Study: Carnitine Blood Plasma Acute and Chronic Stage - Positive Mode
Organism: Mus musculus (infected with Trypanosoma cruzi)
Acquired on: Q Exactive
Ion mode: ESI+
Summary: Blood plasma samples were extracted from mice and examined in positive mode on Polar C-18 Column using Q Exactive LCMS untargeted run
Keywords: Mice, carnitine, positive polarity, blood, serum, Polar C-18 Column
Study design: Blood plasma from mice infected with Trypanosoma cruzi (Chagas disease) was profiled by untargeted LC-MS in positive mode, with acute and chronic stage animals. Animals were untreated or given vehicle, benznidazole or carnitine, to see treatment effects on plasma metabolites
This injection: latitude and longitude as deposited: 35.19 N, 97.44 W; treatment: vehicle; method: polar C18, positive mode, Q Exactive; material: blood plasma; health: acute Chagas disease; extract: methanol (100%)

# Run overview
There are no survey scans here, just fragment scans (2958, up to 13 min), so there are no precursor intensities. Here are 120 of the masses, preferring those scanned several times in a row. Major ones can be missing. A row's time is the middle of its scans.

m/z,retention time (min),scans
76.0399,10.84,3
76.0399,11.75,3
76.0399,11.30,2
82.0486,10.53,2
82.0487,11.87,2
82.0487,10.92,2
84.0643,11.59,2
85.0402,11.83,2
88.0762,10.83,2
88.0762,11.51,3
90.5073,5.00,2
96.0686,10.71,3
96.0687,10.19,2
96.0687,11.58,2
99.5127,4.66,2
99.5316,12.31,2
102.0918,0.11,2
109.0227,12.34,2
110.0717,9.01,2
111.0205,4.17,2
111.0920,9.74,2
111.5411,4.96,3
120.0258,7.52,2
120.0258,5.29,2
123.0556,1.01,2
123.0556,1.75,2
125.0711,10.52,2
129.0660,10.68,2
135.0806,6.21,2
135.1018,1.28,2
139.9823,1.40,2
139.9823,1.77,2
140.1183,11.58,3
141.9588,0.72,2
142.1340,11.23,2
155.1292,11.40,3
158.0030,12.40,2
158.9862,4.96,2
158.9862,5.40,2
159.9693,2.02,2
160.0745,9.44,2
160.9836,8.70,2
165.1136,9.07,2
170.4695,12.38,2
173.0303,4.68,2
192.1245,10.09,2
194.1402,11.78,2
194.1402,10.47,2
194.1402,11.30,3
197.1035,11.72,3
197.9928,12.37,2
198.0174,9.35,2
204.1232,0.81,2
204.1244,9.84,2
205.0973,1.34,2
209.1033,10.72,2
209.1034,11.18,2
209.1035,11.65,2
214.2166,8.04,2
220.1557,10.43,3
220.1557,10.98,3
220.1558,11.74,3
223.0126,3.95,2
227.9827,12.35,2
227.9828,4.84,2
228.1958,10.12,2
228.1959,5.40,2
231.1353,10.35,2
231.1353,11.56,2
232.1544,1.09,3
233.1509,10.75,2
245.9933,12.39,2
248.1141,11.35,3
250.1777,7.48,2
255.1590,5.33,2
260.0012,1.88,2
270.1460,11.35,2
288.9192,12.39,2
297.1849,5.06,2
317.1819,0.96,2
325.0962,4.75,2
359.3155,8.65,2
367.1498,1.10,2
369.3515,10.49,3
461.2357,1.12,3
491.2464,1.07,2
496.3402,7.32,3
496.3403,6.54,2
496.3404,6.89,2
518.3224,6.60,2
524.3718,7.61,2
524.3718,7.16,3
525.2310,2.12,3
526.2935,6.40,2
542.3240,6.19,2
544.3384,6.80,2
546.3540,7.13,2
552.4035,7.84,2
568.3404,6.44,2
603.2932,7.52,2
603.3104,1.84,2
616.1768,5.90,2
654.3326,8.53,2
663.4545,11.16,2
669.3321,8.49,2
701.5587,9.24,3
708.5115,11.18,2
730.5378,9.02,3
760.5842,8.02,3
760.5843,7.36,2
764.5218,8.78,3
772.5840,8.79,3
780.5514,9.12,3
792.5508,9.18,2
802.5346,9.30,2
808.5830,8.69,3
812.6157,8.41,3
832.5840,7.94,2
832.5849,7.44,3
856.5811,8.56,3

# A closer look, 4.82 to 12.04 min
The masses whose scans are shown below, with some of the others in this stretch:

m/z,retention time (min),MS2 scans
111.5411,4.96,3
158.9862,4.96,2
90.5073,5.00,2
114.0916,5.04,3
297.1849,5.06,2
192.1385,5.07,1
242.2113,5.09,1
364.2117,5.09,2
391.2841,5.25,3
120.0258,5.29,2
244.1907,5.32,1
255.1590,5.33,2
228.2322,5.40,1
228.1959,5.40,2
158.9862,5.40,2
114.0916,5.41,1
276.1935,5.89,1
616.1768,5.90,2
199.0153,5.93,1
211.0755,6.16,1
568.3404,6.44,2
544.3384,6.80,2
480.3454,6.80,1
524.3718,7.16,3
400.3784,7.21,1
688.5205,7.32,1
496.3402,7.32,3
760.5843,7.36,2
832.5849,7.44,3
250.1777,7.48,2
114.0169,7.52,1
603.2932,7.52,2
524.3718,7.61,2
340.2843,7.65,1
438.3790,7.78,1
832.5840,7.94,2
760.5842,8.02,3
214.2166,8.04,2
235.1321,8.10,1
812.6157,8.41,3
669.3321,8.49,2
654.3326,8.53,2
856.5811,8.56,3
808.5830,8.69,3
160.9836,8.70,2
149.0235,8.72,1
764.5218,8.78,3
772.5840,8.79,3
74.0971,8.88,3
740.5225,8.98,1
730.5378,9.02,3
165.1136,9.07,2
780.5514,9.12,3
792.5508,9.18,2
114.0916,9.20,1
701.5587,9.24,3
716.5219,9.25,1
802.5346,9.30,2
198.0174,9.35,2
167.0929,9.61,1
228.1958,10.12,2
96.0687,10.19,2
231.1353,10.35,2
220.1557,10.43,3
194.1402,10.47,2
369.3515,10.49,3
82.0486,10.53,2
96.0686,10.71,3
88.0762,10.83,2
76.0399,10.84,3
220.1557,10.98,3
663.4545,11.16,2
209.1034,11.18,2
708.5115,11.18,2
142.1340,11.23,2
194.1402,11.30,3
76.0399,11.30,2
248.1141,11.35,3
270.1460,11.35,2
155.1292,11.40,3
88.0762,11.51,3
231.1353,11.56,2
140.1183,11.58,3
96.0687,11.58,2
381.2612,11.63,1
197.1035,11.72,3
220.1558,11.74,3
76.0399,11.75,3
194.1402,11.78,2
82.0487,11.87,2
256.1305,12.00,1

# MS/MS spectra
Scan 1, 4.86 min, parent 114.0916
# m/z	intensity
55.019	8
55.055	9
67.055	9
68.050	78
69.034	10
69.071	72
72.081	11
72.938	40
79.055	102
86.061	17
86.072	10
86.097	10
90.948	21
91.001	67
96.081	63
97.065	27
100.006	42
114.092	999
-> Ion formula C6H12NO+; adduct and structure open.
Assigned peaks: 114.092 = precursor; 97.065 = C6H9O+ loss of NH3; 96.081 = C6H10N+ loss of H2O; 86.097 = C5H12N+ loss of CO; 86.061 = C4H8NO+ loss of C2H4; 79.055 = C6H7+ loss of H2O + NH3; 72.081 = C4H10N+ loss of C2H2O; 69.071 = C5H9+ loss of CH3NO; 69.034 = C4H5O+ loss of C2H7N; 68.050 = C4H6N+ loss of C2H6O; 67.055 = C5H7+ loss of CH5NO; 55.055 = C4H7+ loss of C2H5NO; 55.019 = C3H3O+ loss of C3H9N

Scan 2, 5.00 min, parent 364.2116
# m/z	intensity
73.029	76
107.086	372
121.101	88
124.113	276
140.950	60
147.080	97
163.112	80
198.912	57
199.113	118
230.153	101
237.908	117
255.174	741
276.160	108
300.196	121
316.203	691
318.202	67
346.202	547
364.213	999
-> Ion formula C20H30NO5+; adduct and structure open.
Assigned peaks: 364.213 = precursor; 346.202 = C20H28NO4+ loss of H2O; 300.196 = C19H26NO2+ loss of CH2O2 + H2O; 276.160 = C16H22NO3+ loss of C4H8O2; 255.174 = C18H23O+; 199.113 = C14H15O+; 163.112 = C11H15O+; 147.080 = C10H11O+; 124.113 = C8H14N+; 121.101 = C9H13+; 107.086 = C8H11+; 73.029 = C3H5O2+

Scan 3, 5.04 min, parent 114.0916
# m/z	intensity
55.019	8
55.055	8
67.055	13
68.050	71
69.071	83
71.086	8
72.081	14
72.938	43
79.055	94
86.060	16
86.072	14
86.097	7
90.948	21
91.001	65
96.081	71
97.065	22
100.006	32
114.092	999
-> Ion formula C6H12NO+; adduct and structure open.
Assigned peaks: 114.092 = precursor; 97.065 = C6H9O+ loss of NH3; 96.081 = C6H10N+ loss of H2O; 86.097 = C5H12N+ loss of CO; 86.060 = C4H8NO+ loss of C2H4; 79.055 = C6H7+ loss of H2O + NH3; 72.081 = C4H10N+ loss of C2H2O; 71.086 = C5H11+ loss of HNCO; 69.071 = C5H9+ loss of CH3NO; 68.050 = C4H6N+ loss of C2H6O; 67.055 = C5H7+ loss of CH5NO; 55.055 = C4H7+ loss of C2H5NO; 55.019 = C3H3O+ loss of C3H9N

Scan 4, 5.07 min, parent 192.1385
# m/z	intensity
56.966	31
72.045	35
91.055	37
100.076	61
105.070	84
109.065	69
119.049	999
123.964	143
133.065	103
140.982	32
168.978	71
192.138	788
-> Ion formula C12H18NO+; adduct and structure open. Likely class: Benzene and substituted derivatives.
Assigned peaks: 192.138 = precursor; 133.065 = C9H9O+ loss of C3H9N; 119.049 = C8H7O+ loss of C4H11N; 109.065 = C7H9O+ loss of C5H9N; 105.070 = C8H9+ loss of C4H9NO; 100.076 = C5H10NO+ loss of C7H8

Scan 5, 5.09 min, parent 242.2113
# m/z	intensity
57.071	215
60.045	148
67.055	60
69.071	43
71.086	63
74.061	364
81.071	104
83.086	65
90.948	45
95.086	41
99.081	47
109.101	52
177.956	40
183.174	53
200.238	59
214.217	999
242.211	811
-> Ion formula C14H28NO2+; adduct and structure open.
Assigned peaks: 242.211 = precursor; 214.217 = C13H28NO+ loss of CO; 109.101 = C8H13+; 99.081 = C6H11O+; 95.086 = C7H11+; 83.086 = C6H11+; 81.071 = C6H9+; 74.061 = C3H8NO+; 71.086 = C5H11+; 69.071 = C5H9+; 67.055 = C5H7+; 60.045 = C2H6NO+; 57.071 = C4H9+

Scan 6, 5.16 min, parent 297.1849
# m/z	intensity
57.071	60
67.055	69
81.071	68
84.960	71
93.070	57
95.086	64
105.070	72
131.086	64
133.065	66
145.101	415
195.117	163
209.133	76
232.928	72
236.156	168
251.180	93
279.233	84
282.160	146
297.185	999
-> Ion formula C20H25O2+; adduct and structure open. Likely class: Prenol lipids.
Assigned peaks: 297.185 = precursor; 251.180 = C19H23+ loss of CH2O2; 236.156 = C18H20+•; 209.133 = C16H17+ loss of C4H8O2; 195.117 = C15H15+; 145.101 = C11H13+; 133.065 = C9H9O+; 131.086 = C10H11+; 105.070 = C8H9+; 95.086 = C7H11+; 93.070 = C7H9+; 81.071 = C6H9+; 67.055 = C5H7+; 57.071 = C4H9+

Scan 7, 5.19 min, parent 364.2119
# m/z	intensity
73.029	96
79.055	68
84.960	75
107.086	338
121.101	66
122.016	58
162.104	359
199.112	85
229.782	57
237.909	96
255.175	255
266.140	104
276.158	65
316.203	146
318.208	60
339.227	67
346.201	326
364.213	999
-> Ion formula C20H30NO5+; adduct and structure open.
Ranked candidates for C20H29NO5 [M+H]+: CC12CCC(=O)C([N+](=O)[O-])=C1CCC1C2C(O)CC2(C)C1CCC2(C)O: 0.11; CC12CCC(O[N+](=O)[O-])CC1=CCC1C2CCC2(C)C(C(=O)O)CCC12: 0.06; something else: 0.83
Assigned peaks: 364.213 = precursor; 346.201 = C20H28NO4+ loss of H2O; 318.208 = C19H28NO3+ loss of CH2O2; 266.140 = C14H20NO4+ loss of C6H10O; 255.175 = C18H23O+; 199.112 = C14H15O+; 162.104 = C11H14O+•; 121.101 = C9H13+; 107.086 = C8H11+; 79.055 = C6H7+; 73.029 = C3H5O2+

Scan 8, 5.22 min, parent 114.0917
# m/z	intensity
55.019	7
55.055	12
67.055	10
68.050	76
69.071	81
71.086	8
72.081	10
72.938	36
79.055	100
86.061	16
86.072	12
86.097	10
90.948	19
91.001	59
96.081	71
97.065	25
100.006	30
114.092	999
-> Ion formula C6H12NO+; adduct and structure open. Possibly formed in the source.
Assigned peaks: 114.092 = precursor; 97.065 = C6H9O+ loss of NH3; 96.081 = C6H10N+ loss of H2O; 86.097 = C5H12N+ loss of CO; 86.061 = C4H8NO+ loss of C2H4; 79.055 = C6H7+ loss of H2O + NH3; 72.081 = C4H10N+ loss of C2H2O; 71.086 = C5H11+ loss of HNCO; 69.071 = C5H9+ loss of CH3NO; 68.050 = C4H6N+ loss of C2H6O; 67.055 = C5H7+ loss of CH5NO; 55.055 = C4H7+ loss of C2H5NO; 55.019 = C3H3O+ loss of C3H9N

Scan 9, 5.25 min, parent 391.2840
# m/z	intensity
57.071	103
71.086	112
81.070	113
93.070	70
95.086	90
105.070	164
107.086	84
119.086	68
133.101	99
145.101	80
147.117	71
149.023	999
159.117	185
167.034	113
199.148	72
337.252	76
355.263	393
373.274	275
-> Ion formula C24H39O4+; adduct and structure open. Likely class: Steroids and steroid derivatives.
Assigned peaks: 373.274 = C24H37O3+ loss of H2O; 355.263 = C24H35O2+ loss of 2 H2O; 199.148 = C15H19+; 167.034 = C8H7O4+; 159.117 = C12H15+; 149.023 = C8H5O3+; 147.117 = C11H15+; 145.101 = C11H13+; 133.101 = C10H13+; 119.086 = C9H11+; 107.086 = C8H11+; 105.070 = C8H9+; 95.086 = C7H11+; 93.070 = C7H9+; 81.070 = C6H9+; 71.086 = C5H11+; 57.071 = C4H9+

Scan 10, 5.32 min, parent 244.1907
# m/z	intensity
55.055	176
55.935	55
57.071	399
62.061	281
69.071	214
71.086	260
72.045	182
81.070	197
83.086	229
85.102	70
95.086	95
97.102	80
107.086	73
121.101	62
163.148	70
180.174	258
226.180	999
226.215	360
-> C13H26NO3+; most likely C13H25NO3 as [M+H]+. No structure assigned.
Ranked candidates for C13H25NO3 [M+H]+: CN(C)C(=O)CCCCCCCCCC(=O)O (in silico): 0.09; N-Undecanoylglycine, CCCCCCCCCCC(=O)NCC(=O)O: 0.04; 12-formamidododecanoic acid, O=CNCCCCCCCCCCCC(=O)O: 0.04; 12-(methylamino)-12-oxododecanoic acid, CNC(=O)CCCCCCCCCCC(=O)O: 0.03; something else: 0.80
Assigned peaks: 226.180 = C13H24NO2+ loss of H2O; 180.174 = C12H22N+ loss of CH2O2 + H2O; 163.148 = C12H19+; 121.101 = C9H13+; 107.086 = C8H11+; 97.102 = C7H13+; 95.086 = C7H11+; 85.102 = C6H13+; 83.086 = C6H11+; 81.070 = C6H9+; 72.045 = C3H6NO+; 71.086 = C5H11+; 69.071 = C5H9+; 62.061 = C2H8NO+; 57.071 = C4H9+; 55.055 = C4H7+

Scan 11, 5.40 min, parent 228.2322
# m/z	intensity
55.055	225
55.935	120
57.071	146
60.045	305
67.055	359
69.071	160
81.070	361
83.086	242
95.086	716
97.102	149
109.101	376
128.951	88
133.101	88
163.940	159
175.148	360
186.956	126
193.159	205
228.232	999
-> C14H30NO+; most likely C14H29NO as [M+H]+. No structure assigned.
Ranked candidates for C14H29NO [M+H]+: 2-aminotetradec-3-en-1-ol, CCCCCCCCCCC=CC(N)CO: 0.27; something else: 0.73
Assigned peaks: 228.232 = precursor; 109.101 = C8H13+; 97.102 = C7H13+; 95.086 = C7H11+; 83.086 = C6H11+; 81.070 = C6H9+; 69.071 = C5H9+; 67.055 = C5H7+; 60.045 = C2H6NO+; 57.071 = C4H9+; 55.055 = C4H7+

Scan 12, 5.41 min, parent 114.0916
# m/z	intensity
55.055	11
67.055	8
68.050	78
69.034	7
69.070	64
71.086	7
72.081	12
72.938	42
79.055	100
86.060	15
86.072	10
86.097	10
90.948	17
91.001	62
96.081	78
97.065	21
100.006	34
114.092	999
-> Ion formula C6H12NO+; adduct and structure open.
Assigned peaks: 114.092 = precursor; 97.065 = C6H9O+ loss of NH3; 96.081 = C6H10N+ loss of H2O; 86.097 = C5H12N+ loss of CO; 86.060 = C4H8NO+ loss of C2H4; 79.055 = C6H7+ loss of H2O + NH3; 72.081 = C4H10N+ loss of C2H2O; 71.086 = C5H11+ loss of HNCO; 69.070 = C5H9+ loss of CH3NO; 69.034 = C4H5O+ loss of C2H7N; 68.050 = C4H6N+ loss of C2H6O; 67.055 = C5H7+ loss of CH5NO; 55.055 = C4H7+ loss of C2H5NO

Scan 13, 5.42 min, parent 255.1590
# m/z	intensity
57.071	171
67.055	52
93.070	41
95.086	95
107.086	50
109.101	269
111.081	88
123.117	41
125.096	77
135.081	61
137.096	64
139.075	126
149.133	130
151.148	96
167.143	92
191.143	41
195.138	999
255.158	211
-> Ion formula C14H23O4+; adduct and structure open.
Assigned peaks: 255.158 = precursor; 195.138 = C12H19O2+ loss of C2H4O2; 191.143 = C13H19O+ loss of CH2O2 + H2O; 167.143 = C11H19O+ loss of C3H4O3; 151.148 = C11H19+; 149.133 = C11H17+; 139.075 = C8H11O2+; 137.096 = C9H13O+; 135.081 = C9H11O+; 125.096 = C8H13O+; 123.117 = C9H15+; 111.081 = C7H11O+; 109.101 = C8H13+; 107.086 = C8H11+; 95.086 = C7H11+; 93.070 = C7H9+; 67.055 = C5H7+; 57.071 = C4H9+

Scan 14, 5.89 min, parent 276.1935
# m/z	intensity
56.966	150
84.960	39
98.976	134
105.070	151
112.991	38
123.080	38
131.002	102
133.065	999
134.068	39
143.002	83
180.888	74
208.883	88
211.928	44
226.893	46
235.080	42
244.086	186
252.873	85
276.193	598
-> Ion formula C15H27NNaO2+; adduct and structure open. Another ion of the same compound would help confirm this.
Assigned peaks: 276.193 = precursor; 133.065 = C9H9O+; 105.070 = C8H9+

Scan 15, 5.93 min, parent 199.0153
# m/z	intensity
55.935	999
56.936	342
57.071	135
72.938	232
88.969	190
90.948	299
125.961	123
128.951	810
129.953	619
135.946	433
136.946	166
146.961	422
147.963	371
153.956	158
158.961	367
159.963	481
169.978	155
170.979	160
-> Reads as inorganic or metal-containing ion.

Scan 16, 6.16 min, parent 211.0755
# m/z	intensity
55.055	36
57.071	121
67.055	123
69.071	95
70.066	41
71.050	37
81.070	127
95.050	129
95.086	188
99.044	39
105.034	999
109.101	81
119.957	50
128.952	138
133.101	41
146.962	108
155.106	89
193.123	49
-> Ion formula C14H11O2+; adduct and structure open.
Ranked candidates for C14H10O2 [M+H]+: Benzil, O=C(C(=O)c1ccccc1)c1ccccc1: 0.44; something else: 0.56
Assigned peaks: 105.034 = C7H5O+; 95.050 = C6H7O+

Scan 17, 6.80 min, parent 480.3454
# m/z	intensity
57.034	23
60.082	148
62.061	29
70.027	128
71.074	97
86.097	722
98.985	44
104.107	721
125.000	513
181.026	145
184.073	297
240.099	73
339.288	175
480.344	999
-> Ion formula C24H51NO6P+; adduct and structure open. Likely class: Glycerophospholipids.
Assigned peaks: 480.344 = precursor; 184.073 = C5H15NO4P+; 181.026 = C5H10O5P+; 125.000 = C2H6O4P+; 104.107 = C5H14NO+; 98.985 = H4O4P+; 86.097 = C5H12N+; 62.061 = C2H8NO+; 60.082 = C3H10N+

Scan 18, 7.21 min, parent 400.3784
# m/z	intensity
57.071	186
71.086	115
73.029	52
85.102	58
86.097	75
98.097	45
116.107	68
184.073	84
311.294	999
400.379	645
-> C24H50NO3+; most likely C24H50NO3 as [M]+. No structure assigned.
Ranked candidates for C24H50NO3 [M]+: 2-hydroxyethyl-dimethyl-(2-octadecanoyloxyethyl)azanium, CCCCCCCCCCCCCCCCCC(=O)OCC[N+](C)(C)CCO: 0.49; something else: 0.51
Assigned peaks: 400.379 = precursor; 311.294 = C20H39O2+ loss of C4H11NO; 116.107 = C6H14NO+; 98.097 = C6H12N+; 86.097 = C5H12N+; 85.102 = C6H13+; 73.029 = C3H5O2+; 71.086 = C5H11+; 57.071 = C4H9+

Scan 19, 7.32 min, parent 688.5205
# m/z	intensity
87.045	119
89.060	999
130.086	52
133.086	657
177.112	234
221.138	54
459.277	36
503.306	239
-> Tentative composition C34H74NO12+. Likely class: Organooxygen compounds.
Assigned peaks: 503.306 = C22H47O12+; 221.138 = C10H21O5+; 177.112 = C8H17O4+; 133.086 = C6H13O3+; 89.060 = C4H9O2+; 87.045 = C4H7O2+

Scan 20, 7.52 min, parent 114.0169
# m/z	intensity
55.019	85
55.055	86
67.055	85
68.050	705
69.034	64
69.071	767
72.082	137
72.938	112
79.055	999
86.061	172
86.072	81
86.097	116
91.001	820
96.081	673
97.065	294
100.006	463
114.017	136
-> Unassigned.

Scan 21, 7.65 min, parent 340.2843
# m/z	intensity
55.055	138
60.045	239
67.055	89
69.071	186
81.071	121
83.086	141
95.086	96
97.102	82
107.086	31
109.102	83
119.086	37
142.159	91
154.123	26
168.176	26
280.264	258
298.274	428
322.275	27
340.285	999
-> C20H38NO3+; most likely C20H37NO3 as [M+H]+. No structure assigned. Likely class: Fatty Acyls.
Assigned peaks: 340.285 = precursor; 322.275 = C20H36NO2+ loss of H2O; 298.274 = C18H36NO2+ loss of C2H2O; 280.264 = C18H34NO+ loss of C2H4O2; 168.176 = C11H22N+; 154.123 = C9H16NO+; 142.159 = C9H20N+; 119.086 = C9H11+; 109.102 = C8H13+; 107.086 = C8H11+; 97.102 = C7H13+; 95.086 = C7H11+; 83.086 = C6H11+; 81.071 = C6H9+; 69.071 = C5H9+; 67.055 = C5H7+; 60.045 = C2H6NO+; 55.055 = C4H7+

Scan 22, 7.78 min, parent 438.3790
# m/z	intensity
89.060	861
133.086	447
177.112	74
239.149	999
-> C23H52NO6+; most likely C23H48O6 as [M+NH4]+. No structure assigned. Likely class: Organooxygen compounds.
Ranked candidates for C23H48O6 [M+NH4]+: 2-[2-[2-[2-(2-tridecoxyethoxy)ethoxy]ethoxy]ethoxy]ethanol, CCCCCCCCCCCCCOCCOCCOCCOCCOCCO: 0.22; CCCCCCCCCCCC(C)OCCOCCOCCOCCOCCO (in silico): 0.05; something else: 0.73
Assigned peaks: 239.149 = C10H23O6+

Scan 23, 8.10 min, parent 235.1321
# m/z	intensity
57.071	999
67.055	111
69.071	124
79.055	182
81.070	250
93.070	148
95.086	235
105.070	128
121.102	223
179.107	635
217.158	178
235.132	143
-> Ion formula C12H20NaO3+; adduct and structure open.
Ranked candidates for C12H20O3 [M+Na]+: Dihydrojasmonic Acid, CCCCCC1C(=O)CCC1CC(=O)O: 0.28; something else: 0.72
Assigned peaks: 235.132 = precursor; 179.107 = C11H15O2+; 121.102 = C9H13+; 105.070 = C8H9+; 95.086 = C7H11+; 93.070 = C7H9+; 81.070 = C6H9+; 79.055 = C6H7+; 69.071 = C5H9+; 67.055 = C5H7+; 57.071 = C4H9+

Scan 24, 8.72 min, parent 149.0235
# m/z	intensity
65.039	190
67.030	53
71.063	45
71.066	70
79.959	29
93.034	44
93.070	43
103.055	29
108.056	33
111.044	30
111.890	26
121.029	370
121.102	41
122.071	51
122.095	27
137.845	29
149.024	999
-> Ion formula C8H5O3+; adduct and structure open.
Assigned peaks: 149.024 = precursor; 121.029 = C7H5O2+ loss of CO; 93.034 = C6H5O+ loss of C2O2; 65.039 = C5H5+ loss of C3O3

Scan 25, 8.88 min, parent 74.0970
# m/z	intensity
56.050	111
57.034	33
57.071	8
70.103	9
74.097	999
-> Tentative composition C4H12N+.

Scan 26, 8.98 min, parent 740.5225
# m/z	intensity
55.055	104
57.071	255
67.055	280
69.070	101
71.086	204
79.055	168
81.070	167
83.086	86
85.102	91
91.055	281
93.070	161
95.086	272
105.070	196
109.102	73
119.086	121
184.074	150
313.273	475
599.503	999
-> Ion formula C41H75NO8P+; adduct and structure open. Likely class: Glycerophospholipids.
Assigned peaks: 599.503 = C39H67O4+; 313.273 = C19H37O3+; 184.074 = C5H15NO4P+; 119.086 = C9H11+; 109.102 = C8H13+; 105.070 = C8H9+; 95.086 = C7H11+; 93.070 = C7H9+; 91.055 = C7H7+; 85.102 = C6H13+; 83.086 = C6H11+; 81.070 = C6H9+; 79.055 = C6H7+; 71.086 = C5H11+; 69.070 = C5H9+; 67.055 = C5H7+; 57.071 = C4H9+; 55.055 = C4H7+

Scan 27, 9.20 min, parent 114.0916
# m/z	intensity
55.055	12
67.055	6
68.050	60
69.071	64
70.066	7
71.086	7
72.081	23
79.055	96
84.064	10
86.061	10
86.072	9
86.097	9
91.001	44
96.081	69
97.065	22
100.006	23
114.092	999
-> Ion formula C6H12NO+; adduct and structure open. A better scan would help confirm this.
Assigned peaks: 114.092 = precursor; 97.065 = C6H9O+ loss of NH3; 96.081 = C6H10N+ loss of H2O; 86.097 = C5H12N+ loss of CO; 86.061 = C4H8NO+ loss of C2H4; 79.055 = C6H7+ loss of H2O + NH3; 72.081 = C4H10N+ loss of C2H2O; 71.086 = C5H11+ loss of HNCO; 70.066 = C4H8N+ loss of C2H4O; 69.071 = C5H9+ loss of CH3NO; 68.050 = C4H6N+ loss of C2H6O; 67.055 = C5H7+ loss of CH5NO; 55.055 = C4H7+ loss of C2H5NO

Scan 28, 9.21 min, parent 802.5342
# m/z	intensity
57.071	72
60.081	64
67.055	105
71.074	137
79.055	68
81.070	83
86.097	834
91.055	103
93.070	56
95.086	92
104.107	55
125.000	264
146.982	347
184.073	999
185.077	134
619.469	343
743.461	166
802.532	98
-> Ion formula C44H78NNaO8P+; adduct and structure open. Likely class: Glycerophospholipids.
Assigned peaks: 802.532 = precursor; 743.461 = C41H69NaO8P+ loss of C3H9N; 146.982 = C2H5NaO4P+; 104.107 = C5H14NO+; 95.086 = C7H11+; 93.070 = C7H9+; 91.055 = C7H7+; 86.097 = C5H12N+; 81.070 = C6H9+; 79.055 = C6H7+; 67.055 = C5H7+; 60.081 = C3H10N+; 57.071 = C4H9+

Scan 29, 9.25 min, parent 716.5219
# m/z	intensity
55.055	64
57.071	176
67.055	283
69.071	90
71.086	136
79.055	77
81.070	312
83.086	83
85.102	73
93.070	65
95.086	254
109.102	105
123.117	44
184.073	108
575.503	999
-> Ion formula C39H75NO8P+; adduct and structure open. Likely class: Glycerophospholipids.
Assigned peaks: 575.503 = C37H67O4+; 184.073 = C5H15NO4P+; 123.117 = C9H15+; 109.102 = C8H13+; 95.086 = C7H11+; 93.070 = C7H9+; 85.102 = C6H13+; 83.086 = C6H11+; 81.070 = C6H9+; 79.055 = C6H7+; 71.086 = C5H11+; 69.071 = C5H9+; 67.055 = C5H7+; 57.071 = C4H9+; 55.055 = C4H7+

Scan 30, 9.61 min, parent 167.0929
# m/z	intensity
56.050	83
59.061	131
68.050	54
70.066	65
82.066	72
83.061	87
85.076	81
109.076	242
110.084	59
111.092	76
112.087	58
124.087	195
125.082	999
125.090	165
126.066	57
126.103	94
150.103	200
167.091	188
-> C7H11N4O+; most likely C7H10N4O as [M+H]+. No structure assigned. Likely class: Organonitrogen compounds.
Ranked candidates for C7H10N4O [M+H]+: CC(=O)Nc1nc(C)nc(C)n1 (in silico): 0.09; CC(=O)Nc1nnc(C)c(C)n1 (in silico): 0.05; N-(4-amino-2-methylpyrimidin-5-yl)acetamide, CC(=O)Nc1cnc(C)nc1N: 0.04; something else: 0.82
Assigned peaks: 126.066 = C5H8N3O+ loss of C2H3N; 125.082 = C5H9N4+ loss of C2H2O; 124.087 = C6H10N3+ loss of HNCO; 112.087 = C5H10N3+ loss of C2HNO; 111.092 = C6H11N2+ loss of CN2O; 109.076 = C6H9N2+ loss of CH2N2O; 85.076 = C4H9N2+ loss of C3H2N2O; 83.061 = C4H7N2+ loss of C3H4N2O; 82.066 = C5H8N+ loss of C2H3N3O; 70.066 = C4H8N+ loss of C3H3N3O; 68.050 = C4H6N+ loss of C3H5N3O; 59.061 = C2H7N2+; 56.050 = C3H6N+

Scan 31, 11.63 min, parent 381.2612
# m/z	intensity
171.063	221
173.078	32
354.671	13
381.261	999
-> Tentative composition C20H38NaO5+.
Assigned peaks: 381.261 = precursor; 173.078 = C6H14NaO4+; 171.063 = C6H12NaO4+

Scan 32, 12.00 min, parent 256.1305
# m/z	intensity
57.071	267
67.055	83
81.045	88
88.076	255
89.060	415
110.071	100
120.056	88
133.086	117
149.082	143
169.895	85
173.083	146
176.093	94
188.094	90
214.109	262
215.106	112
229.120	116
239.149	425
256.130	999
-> Reads as magnesium adduct ion (MgC10H21N4Cl+).

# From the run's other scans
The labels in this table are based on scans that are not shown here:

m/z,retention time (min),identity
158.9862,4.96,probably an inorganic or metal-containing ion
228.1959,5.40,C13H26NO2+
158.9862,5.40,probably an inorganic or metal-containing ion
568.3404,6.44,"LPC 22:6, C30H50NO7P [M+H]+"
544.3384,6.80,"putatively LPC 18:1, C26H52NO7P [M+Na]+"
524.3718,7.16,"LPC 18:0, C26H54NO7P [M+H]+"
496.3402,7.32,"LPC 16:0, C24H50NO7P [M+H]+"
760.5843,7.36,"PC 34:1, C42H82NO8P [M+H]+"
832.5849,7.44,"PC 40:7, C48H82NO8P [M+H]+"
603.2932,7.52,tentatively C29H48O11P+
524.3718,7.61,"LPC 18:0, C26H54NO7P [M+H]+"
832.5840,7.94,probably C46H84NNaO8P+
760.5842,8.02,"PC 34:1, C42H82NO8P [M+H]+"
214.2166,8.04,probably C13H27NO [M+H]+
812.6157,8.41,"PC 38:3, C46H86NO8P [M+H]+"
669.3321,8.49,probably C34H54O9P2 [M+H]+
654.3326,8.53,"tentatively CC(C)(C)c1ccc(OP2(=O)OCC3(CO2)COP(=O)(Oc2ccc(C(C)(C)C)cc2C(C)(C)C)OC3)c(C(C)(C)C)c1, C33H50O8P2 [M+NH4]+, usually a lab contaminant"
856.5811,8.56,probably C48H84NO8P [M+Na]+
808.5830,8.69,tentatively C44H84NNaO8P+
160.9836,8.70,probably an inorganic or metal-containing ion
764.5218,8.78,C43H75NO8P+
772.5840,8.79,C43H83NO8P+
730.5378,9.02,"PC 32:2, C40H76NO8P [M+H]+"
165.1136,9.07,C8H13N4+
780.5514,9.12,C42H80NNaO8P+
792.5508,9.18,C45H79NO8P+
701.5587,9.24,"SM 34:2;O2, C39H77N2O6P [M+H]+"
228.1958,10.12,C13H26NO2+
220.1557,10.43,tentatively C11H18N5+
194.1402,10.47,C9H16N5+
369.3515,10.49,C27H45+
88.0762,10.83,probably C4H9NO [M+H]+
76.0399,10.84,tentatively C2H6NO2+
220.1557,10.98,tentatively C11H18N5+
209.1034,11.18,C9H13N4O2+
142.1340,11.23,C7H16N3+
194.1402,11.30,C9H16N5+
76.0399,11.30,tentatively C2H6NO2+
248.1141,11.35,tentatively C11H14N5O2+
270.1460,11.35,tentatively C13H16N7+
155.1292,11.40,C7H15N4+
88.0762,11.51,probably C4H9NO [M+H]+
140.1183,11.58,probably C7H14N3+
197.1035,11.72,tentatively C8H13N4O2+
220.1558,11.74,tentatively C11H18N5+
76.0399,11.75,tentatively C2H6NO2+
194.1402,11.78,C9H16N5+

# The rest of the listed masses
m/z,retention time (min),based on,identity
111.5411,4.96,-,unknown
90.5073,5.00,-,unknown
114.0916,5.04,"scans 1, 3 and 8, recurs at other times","C6H12NO+ (perhaps background, or a peak's tail)"
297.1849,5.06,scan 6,C20H25O2+
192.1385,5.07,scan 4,C12H18NO+
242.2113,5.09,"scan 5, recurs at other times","C14H28NO2+ (perhaps background, or a peak's tail)"
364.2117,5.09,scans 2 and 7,C20H30NO5+
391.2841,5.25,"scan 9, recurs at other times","C24H39O4+ (perhaps background, or a peak's tail)"
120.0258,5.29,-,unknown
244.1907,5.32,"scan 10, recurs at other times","probably C13H25NO3 [M+H]+ (perhaps background, or a peak's tail)"
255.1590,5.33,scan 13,C14H23O4+
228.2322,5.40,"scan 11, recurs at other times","probably C14H29NO [M+H]+ (perhaps background, or a peak's tail)"
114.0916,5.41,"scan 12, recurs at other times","C6H12NO+ (perhaps background, or a peak's tail)"
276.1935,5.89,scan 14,probably C15H27NNaO2+
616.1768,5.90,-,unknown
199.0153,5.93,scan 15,probably an inorganic or metal-containing ion
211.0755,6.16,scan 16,C14H11O2+
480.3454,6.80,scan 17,C24H51NO6P+
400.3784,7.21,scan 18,probably C24H50NO3 [M]+
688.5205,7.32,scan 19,"tentatively C34H74NO12+, in a PEG-type series, so probably a contaminant"
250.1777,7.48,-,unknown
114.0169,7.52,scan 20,unknown
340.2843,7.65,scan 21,probably C20H37NO3 [M+H]+
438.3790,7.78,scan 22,"probably C23H48O6 [M+NH4]+, in a PEG-type series, so probably a contaminant"
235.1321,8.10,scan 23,C12H20NaO3+
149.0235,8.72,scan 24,C8H5O3+
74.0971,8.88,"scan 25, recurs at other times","tentatively C4H12N+ (perhaps background, or a peak's tail)"
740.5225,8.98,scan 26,C41H75NO8P+
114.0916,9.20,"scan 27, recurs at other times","probably C6H12NO+ (perhaps background, or a peak's tail)"
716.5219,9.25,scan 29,C39H75NO8P+
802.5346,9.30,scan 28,C44H78NNaO8P+
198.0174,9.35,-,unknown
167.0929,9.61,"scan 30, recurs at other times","probably C7H10N4O [M+H]+ (perhaps background, or a peak's tail)"
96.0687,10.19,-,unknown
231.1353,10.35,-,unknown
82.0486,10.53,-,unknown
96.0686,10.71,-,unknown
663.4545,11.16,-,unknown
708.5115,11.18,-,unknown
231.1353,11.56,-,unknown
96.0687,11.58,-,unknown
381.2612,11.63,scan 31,tentatively C20H38NaO5+
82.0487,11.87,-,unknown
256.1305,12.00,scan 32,probably a magnesium adduct ion